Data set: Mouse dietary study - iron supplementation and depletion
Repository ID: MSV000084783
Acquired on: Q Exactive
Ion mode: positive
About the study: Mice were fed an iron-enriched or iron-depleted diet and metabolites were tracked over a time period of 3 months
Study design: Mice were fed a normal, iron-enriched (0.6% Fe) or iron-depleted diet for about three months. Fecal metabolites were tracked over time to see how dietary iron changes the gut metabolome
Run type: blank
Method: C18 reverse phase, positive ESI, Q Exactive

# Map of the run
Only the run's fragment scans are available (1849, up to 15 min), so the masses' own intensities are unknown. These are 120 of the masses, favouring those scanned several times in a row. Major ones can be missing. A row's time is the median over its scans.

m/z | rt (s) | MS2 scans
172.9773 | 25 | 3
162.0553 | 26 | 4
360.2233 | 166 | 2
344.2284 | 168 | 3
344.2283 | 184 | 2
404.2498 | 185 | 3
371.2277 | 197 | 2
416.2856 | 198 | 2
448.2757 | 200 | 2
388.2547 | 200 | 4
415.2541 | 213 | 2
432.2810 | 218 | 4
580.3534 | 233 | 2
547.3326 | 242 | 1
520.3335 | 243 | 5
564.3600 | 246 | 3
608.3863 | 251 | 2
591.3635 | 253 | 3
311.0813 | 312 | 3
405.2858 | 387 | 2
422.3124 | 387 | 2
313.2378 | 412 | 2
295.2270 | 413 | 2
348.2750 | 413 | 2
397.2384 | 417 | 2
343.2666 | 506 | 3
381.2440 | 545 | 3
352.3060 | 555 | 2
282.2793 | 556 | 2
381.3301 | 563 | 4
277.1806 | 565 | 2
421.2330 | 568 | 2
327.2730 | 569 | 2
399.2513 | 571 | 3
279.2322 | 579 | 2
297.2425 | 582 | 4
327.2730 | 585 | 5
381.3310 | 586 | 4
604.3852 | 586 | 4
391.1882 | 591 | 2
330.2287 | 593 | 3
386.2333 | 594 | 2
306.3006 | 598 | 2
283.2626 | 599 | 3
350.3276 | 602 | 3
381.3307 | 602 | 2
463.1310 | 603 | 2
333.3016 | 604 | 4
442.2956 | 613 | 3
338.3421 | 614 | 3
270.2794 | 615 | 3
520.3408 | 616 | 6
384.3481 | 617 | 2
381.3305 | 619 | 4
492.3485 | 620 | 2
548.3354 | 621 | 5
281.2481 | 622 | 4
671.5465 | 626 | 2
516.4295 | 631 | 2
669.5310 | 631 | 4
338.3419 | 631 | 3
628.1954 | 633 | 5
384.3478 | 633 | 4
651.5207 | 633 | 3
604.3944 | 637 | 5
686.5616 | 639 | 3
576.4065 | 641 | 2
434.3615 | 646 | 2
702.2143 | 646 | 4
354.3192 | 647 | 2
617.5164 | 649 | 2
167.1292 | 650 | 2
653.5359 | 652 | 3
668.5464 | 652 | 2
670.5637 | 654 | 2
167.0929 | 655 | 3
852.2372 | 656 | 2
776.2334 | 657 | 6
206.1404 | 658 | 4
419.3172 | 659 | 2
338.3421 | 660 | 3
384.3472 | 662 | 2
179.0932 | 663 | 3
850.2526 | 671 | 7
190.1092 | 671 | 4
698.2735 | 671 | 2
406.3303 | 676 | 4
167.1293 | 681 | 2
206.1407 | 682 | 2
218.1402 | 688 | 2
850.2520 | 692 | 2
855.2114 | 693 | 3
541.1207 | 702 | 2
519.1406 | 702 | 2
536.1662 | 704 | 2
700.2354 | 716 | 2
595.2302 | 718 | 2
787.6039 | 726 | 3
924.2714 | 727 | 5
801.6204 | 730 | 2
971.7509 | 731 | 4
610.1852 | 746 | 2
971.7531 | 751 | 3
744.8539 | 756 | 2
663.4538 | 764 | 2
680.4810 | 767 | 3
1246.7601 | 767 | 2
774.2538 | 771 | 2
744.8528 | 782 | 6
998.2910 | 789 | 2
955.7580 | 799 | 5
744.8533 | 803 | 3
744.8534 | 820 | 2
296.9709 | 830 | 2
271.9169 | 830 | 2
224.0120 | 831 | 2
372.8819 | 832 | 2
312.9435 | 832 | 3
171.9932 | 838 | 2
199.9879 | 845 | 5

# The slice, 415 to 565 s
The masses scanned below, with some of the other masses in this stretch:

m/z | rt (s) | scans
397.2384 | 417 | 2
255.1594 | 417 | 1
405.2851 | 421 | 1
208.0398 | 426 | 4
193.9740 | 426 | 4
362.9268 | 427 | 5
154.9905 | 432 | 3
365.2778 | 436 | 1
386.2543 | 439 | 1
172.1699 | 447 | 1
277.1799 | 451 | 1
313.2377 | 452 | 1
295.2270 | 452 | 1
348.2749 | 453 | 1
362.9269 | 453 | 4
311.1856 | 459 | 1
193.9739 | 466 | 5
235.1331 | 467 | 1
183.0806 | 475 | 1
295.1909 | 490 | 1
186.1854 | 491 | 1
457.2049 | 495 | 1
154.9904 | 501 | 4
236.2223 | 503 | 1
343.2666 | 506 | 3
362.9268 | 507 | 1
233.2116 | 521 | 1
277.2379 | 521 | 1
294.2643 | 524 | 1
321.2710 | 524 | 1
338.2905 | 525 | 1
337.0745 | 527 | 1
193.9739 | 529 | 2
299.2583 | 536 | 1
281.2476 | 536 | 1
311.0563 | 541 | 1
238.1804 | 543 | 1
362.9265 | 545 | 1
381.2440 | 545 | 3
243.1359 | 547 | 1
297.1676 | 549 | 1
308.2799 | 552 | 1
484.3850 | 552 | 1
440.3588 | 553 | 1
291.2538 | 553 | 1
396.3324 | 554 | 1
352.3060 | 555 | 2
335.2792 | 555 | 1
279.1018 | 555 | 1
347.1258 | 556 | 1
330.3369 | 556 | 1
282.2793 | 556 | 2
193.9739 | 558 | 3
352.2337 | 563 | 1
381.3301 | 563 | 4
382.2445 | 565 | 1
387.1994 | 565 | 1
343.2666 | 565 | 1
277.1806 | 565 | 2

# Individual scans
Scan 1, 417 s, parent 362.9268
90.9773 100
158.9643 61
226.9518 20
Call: Likely salt cluster ion. (p = 0.80)

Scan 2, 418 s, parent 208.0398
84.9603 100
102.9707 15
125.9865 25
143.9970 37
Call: Reads as calcium adduct ion (CaC7H10N3O2+). (p = 0.80)

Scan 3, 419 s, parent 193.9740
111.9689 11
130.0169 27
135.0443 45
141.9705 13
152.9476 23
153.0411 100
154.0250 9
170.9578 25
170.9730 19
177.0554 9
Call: No annotation.

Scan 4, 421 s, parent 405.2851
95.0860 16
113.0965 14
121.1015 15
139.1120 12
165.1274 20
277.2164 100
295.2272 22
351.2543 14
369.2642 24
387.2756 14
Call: Precursor loses H2O to 387.2756, 2 H2O to 369.2642, 3 H2O to 351.2543. Assigned product ions: 369.2642 C21H37O5+, 295.2272 C18H31O3+, 277.2164 C18H29O2+. A weak lead: MG 18:1;O3, C21H40O7, [M+H]+. (p = 0.53)

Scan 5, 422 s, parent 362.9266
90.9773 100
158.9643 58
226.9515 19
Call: Likely salt cluster ion. (p = 0.80)

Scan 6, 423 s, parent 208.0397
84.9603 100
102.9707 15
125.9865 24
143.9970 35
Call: Reads as calcium adduct ion (CaC7H10N3O2+). (p = 0.80)

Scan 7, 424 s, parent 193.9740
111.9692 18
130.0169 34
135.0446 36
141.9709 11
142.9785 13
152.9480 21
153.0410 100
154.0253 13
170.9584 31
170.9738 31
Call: No confident match or formula.

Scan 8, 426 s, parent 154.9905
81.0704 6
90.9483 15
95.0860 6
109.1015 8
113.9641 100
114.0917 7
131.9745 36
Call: Reads as iron adduct ion (FeC4H7N2O+). (p = 0.92)

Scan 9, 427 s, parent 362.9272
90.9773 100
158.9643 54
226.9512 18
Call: Likely salt cluster ion. (p = 0.80)

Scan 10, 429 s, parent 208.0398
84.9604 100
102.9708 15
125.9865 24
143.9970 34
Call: Reads as calcium adduct ion (CaC7H10N3O2+). (p = 0.80)

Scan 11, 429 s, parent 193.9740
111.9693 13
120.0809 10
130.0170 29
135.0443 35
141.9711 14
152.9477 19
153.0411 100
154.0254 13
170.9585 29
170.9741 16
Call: No confident match or formula.

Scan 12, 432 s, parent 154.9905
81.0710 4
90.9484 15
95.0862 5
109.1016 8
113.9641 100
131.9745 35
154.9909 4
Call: Reads as iron adduct ion (FeC4H7N2O+). (p = 0.92)

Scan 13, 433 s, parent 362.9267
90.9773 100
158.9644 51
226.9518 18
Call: Likely salt cluster ion. (p = 0.94)

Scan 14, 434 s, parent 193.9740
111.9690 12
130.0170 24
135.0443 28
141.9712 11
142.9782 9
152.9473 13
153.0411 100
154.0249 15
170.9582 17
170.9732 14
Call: Likely inorganic or metal-containing ion. This scan alone may not settle the call. (p = 0.78)

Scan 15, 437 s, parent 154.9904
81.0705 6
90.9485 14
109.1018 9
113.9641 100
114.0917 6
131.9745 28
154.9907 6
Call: Reads as iron adduct ion (FeC4H7N2O+). (p = 0.92)

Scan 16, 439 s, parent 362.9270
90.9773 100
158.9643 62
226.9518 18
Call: Likely salt cluster ion. (p = 0.94)

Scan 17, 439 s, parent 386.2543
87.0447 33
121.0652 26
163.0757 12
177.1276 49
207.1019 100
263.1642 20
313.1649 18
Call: Peaks explained: 207.1019 C12H15O3+, 177.1276 C12H17O+. [M+NH4]+ of C20H32O6, probably Cc1cc(CCC(=O)OCCOCCOCCO)cc(C(C)(C)C)c1O. (p = 0.80).
Possible structures for C20H32O6 [M+NH4]+ (probability): Cc1cc(CCC(=O)OCCOCCOCCO)cc(C(C)(C)C)c1O (80%); not listed (20%)

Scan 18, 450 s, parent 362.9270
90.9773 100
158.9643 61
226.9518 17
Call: Likely salt cluster ion. (p = 0.94)

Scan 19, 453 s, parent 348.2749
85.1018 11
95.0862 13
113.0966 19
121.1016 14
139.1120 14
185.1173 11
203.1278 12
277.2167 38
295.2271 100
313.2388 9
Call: A weak lead: FA 18:1;O3, C18H34O5, [M+NH4]+. (p = 0.58)

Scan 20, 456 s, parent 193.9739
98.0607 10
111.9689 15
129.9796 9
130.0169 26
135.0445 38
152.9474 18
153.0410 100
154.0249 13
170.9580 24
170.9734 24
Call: Not annotated.

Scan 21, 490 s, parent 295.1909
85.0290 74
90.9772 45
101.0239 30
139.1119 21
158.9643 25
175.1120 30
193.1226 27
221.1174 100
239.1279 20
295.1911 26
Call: Precursor loses C4H8 to 239.1279. Fragments: 221.1174 C13H17O3+, 101.0239 C4H5O3+, 85.0290 C4H5O2+. Ion C17H27O4+, likely [M+H]+ of C17H26O4; structure open. (p = 0.85)

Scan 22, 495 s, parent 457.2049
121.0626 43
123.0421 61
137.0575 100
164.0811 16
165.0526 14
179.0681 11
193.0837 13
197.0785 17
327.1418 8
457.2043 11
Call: Peaks explained: 197.0785 C8H14NaO4+, 193.0837 C9H14NaO3+, 165.0526 C7H10NaO3+, 137.0575 C6H10NaO2+, 123.0421 C5H8NaO2+, 121.0626 C6H10NaO+. Ion C20H34NaO10+, likely [M+Na]+ of C20H34O10; structure open. (p = 0.81)

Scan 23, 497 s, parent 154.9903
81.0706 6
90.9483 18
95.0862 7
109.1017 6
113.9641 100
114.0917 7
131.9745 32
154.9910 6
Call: Reads as iron adduct ion (FeC4H7N2O+). (p = 0.92)

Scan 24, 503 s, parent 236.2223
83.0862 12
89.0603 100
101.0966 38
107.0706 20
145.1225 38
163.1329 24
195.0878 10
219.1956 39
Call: Precursor loses NH3 to 219.1956. [M+NH4]+ of C12H26O3, probably 1-[2-(2-butoxyethoxy)ethoxy]butane, CCCCOCCOCCOCCCC. (p = 0.80).
Possible structures for C12H26O3 [M+NH4]+ (probability): 1-[2-(2-butoxyethoxy)ethoxy]butane, CCCCOCCOCCOCCCC (80%); not listed (20%)

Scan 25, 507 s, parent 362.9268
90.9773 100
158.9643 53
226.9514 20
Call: Likely salt cluster ion. (p = 0.80)

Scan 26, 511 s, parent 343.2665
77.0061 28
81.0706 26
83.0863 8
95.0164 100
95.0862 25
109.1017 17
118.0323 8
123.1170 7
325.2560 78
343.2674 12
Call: Precursor loses H2O to 325.2560. Ion C20H39O2S+, likely [M+H]+ of C20H38O2S; structure open. (p = 0.75).
Possible structures for C20H38O2S [M+H]+ (probability): CCCCCC=CCC=CCCCCCCCCS(=O)CCO (in silico) (18%); not listed (82%)

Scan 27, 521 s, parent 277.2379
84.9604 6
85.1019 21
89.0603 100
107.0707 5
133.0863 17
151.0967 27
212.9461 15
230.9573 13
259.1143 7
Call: [M+H]+ of C15H32O4, probably 2-[2-(2-nonoxyethoxy)ethoxy]ethanol, CCCCCCCCCOCCOCCOCCO. (p = 0.72). Class: Organooxygen compounds.
Possible structures for C15H32O4 [M+H]+ (probability): 2-[2-(2-nonoxyethoxy)ethoxy]ethanol, CCCCCCCCCOCCOCCOCCO (72%); 2-[2-[2-(2-methyloctoxy)ethoxy]ethoxy]ethanol, CCCCCCC(C)COCCOCCOCCO (3%); not listed (25%)

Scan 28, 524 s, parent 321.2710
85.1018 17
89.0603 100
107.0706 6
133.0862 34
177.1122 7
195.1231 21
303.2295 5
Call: By mass alone: 107.0706 C4H11O3+, 89.0603 C4H9O2+, 85.1018 C6H13+.

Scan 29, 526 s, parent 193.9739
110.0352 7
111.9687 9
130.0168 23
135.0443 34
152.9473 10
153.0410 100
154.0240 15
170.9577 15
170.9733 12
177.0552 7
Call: Not annotated.

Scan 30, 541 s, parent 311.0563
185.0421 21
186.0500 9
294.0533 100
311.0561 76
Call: Formula candidates: C18H15OS2+, score 0.28; C12H16NaO6S+, score 0.16.

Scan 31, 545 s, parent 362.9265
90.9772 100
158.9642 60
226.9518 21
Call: Likely salt cluster ion. (p = 0.80)

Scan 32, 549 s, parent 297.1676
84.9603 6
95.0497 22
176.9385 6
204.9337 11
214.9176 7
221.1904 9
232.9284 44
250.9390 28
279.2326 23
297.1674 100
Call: Likely inorganic or metal-containing ion. This scan alone may not settle the call. (p = 0.78)

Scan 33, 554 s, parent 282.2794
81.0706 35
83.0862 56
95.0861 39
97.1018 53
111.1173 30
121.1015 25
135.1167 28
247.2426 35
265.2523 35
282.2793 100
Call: Precursor loses H2O + NH3 to 247.2426. Assigned ions: 97.1018 C7H13+, 95.0861 C7H11+, 83.0862 C6H11+. A weak lead: FA 18:1 amide, C18H35NO, [M+H]+. (p = 0.52)

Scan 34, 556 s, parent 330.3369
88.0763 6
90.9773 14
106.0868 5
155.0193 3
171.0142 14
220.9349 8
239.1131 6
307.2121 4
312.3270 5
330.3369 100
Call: Precursor loses H2O to 312.3270. Ion formula probably C20H44NO2+.

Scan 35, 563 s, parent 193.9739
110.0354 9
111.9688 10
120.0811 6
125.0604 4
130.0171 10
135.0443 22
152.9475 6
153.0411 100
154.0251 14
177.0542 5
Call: Unknown.

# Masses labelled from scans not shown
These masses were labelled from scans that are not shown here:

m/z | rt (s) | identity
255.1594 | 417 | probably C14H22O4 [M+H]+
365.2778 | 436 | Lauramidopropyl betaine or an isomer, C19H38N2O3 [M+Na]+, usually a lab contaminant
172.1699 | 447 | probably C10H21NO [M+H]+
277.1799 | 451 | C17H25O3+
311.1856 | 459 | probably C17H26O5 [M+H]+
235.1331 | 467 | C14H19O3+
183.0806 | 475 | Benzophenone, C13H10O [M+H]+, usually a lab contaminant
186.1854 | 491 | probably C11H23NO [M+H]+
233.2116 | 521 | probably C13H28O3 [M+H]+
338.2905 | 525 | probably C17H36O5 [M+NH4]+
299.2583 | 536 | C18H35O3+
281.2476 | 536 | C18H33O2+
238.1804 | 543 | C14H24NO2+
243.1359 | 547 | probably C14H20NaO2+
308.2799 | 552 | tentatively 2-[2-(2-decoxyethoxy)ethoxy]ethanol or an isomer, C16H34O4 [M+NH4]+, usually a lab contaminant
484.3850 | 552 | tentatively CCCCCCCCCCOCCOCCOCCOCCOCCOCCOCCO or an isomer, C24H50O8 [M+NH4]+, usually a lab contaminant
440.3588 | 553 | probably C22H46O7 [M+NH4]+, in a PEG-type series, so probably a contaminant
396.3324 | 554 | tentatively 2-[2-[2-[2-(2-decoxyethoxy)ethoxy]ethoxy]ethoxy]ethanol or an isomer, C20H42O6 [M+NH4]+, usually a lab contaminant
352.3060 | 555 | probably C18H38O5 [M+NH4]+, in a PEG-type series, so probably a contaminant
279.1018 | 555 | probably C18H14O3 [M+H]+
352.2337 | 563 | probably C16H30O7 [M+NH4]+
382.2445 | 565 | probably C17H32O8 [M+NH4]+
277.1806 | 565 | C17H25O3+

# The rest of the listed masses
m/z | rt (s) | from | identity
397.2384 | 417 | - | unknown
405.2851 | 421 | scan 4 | tentatively MG 18:1;O3, C21H40O7 [M+H]+
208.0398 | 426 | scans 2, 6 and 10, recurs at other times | probably a calcium adduct ion (perhaps background, or a peak's tail)
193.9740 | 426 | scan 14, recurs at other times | probably an inorganic or metal-containing ion (perhaps background, or a peak's tail)
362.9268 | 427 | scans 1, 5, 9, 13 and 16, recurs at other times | probably a salt cluster ion (perhaps background, or a peak's tail)
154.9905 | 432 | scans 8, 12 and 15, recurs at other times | probably an iron adduct ion (perhaps background, or a peak's tail)
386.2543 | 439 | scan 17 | likely Cc1cc(CCC(=O)OCCOCCOCCO)cc(C(C)(C)C)c1O, C20H32O6 [M+NH4]+, usually a lab contaminant
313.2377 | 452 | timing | probably [M+H-H2O]+ of the molecule that gives 348.2749 (tentatively FA 18:1;O3)
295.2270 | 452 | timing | probably [M+H-2H2O]+ of the molecule that gives 348.2749 (tentatively FA 18:1;O3)
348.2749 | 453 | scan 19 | tentatively FA 18:1;O3, C18H34O5 [M+NH4]+
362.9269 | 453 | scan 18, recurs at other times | probably a salt cluster ion (perhaps background, or a peak's tail)
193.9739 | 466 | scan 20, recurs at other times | unknown (perhaps background, or a peak's tail)
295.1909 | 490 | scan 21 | probably C17H26O4 [M+H]+
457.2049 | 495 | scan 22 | probably C20H34O10 [M+Na]+
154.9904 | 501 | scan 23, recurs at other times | probably an iron adduct ion (perhaps background, or a peak's tail)
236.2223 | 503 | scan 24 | likely 1-[2-(2-butoxyethoxy)ethoxy]butane, C12H26O3 [M+NH4]+, usually a lab contaminant
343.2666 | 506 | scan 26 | probably C20H38O2S [M+H]+
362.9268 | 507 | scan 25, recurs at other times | probably a salt cluster ion (perhaps background, or a peak's tail)
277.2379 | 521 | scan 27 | likely 2-[2-(2-nonoxyethoxy)ethoxy]ethanol, C15H32O4 [M+H]+, usually a lab contaminant
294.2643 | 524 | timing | probably [M+NH4]+ of the molecule that gives 277.2379 (likely 2-[2-(2-nonoxyethoxy)ethoxy]ethanol), usually a lab contaminant
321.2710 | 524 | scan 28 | unknown
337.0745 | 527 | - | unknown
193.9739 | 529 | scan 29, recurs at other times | unknown (perhaps background, or a peak's tail)
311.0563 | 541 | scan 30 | unknown
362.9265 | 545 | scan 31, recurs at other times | probably a salt cluster ion (perhaps background, or a peak's tail)
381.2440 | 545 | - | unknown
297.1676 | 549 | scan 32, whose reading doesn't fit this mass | unknown
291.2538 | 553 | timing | probably [M+H]+ of the molecule that gives 308.2799 (tentatively 2-[2-(2-decoxyethoxy)ethoxy]ethanol or an isomer), usually a lab contaminant
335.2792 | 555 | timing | probably [M+H]+ of the molecule that gives 352.3060 (C18H38O5), in a PEG-type series, so probably a contaminant
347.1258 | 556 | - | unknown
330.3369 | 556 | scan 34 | tentatively C20H44NO2+
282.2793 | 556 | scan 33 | tentatively FA 18:1 amide, C18H35NO [M+H]+, usually a lab contaminant
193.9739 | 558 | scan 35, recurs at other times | unknown (perhaps background, or a peak's tail)
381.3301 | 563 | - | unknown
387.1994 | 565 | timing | probably [M+Na]+ of the molecule that gives 382.2445 (C17H32O8)
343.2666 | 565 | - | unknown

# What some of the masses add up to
- At 453 s, 3 masses probably come from one molecule, tentatively FA 18:1;O3 (C18H34O5): 348.2749 [M+NH4]+, 313.2377 [M+H-H2O]+ and 295.2270 [M+H-2H2O]+.
- At 521 s, 2 masses probably come from one molecule, likely 2-[2-(2-nonoxyethoxy)ethoxy]ethanol (C15H32O4), usually a lab contaminant: 277.2379 [M+H]+ and 294.2643 [M+NH4]+.
- At 552 s, 2 masses probably come from one molecule, tentatively 2-[2-(2-decoxyethoxy)ethoxy]ethanol or an isomer (C16H34O4), usually a lab contaminant: 308.2799 [M+NH4]+ and 291.2538 [M+H]+.
- At 555 s, 2 masses probably come from one molecule, C18H38O5, in a PEG-type series, so probably a contaminant: 352.3060 [M+NH4]+ and 335.2792 [M+H]+.
- At 565 s, 2 masses probably come from one molecule, C17H32O8: 382.2445 [M+NH4]+ and 387.1994 [M+Na]+.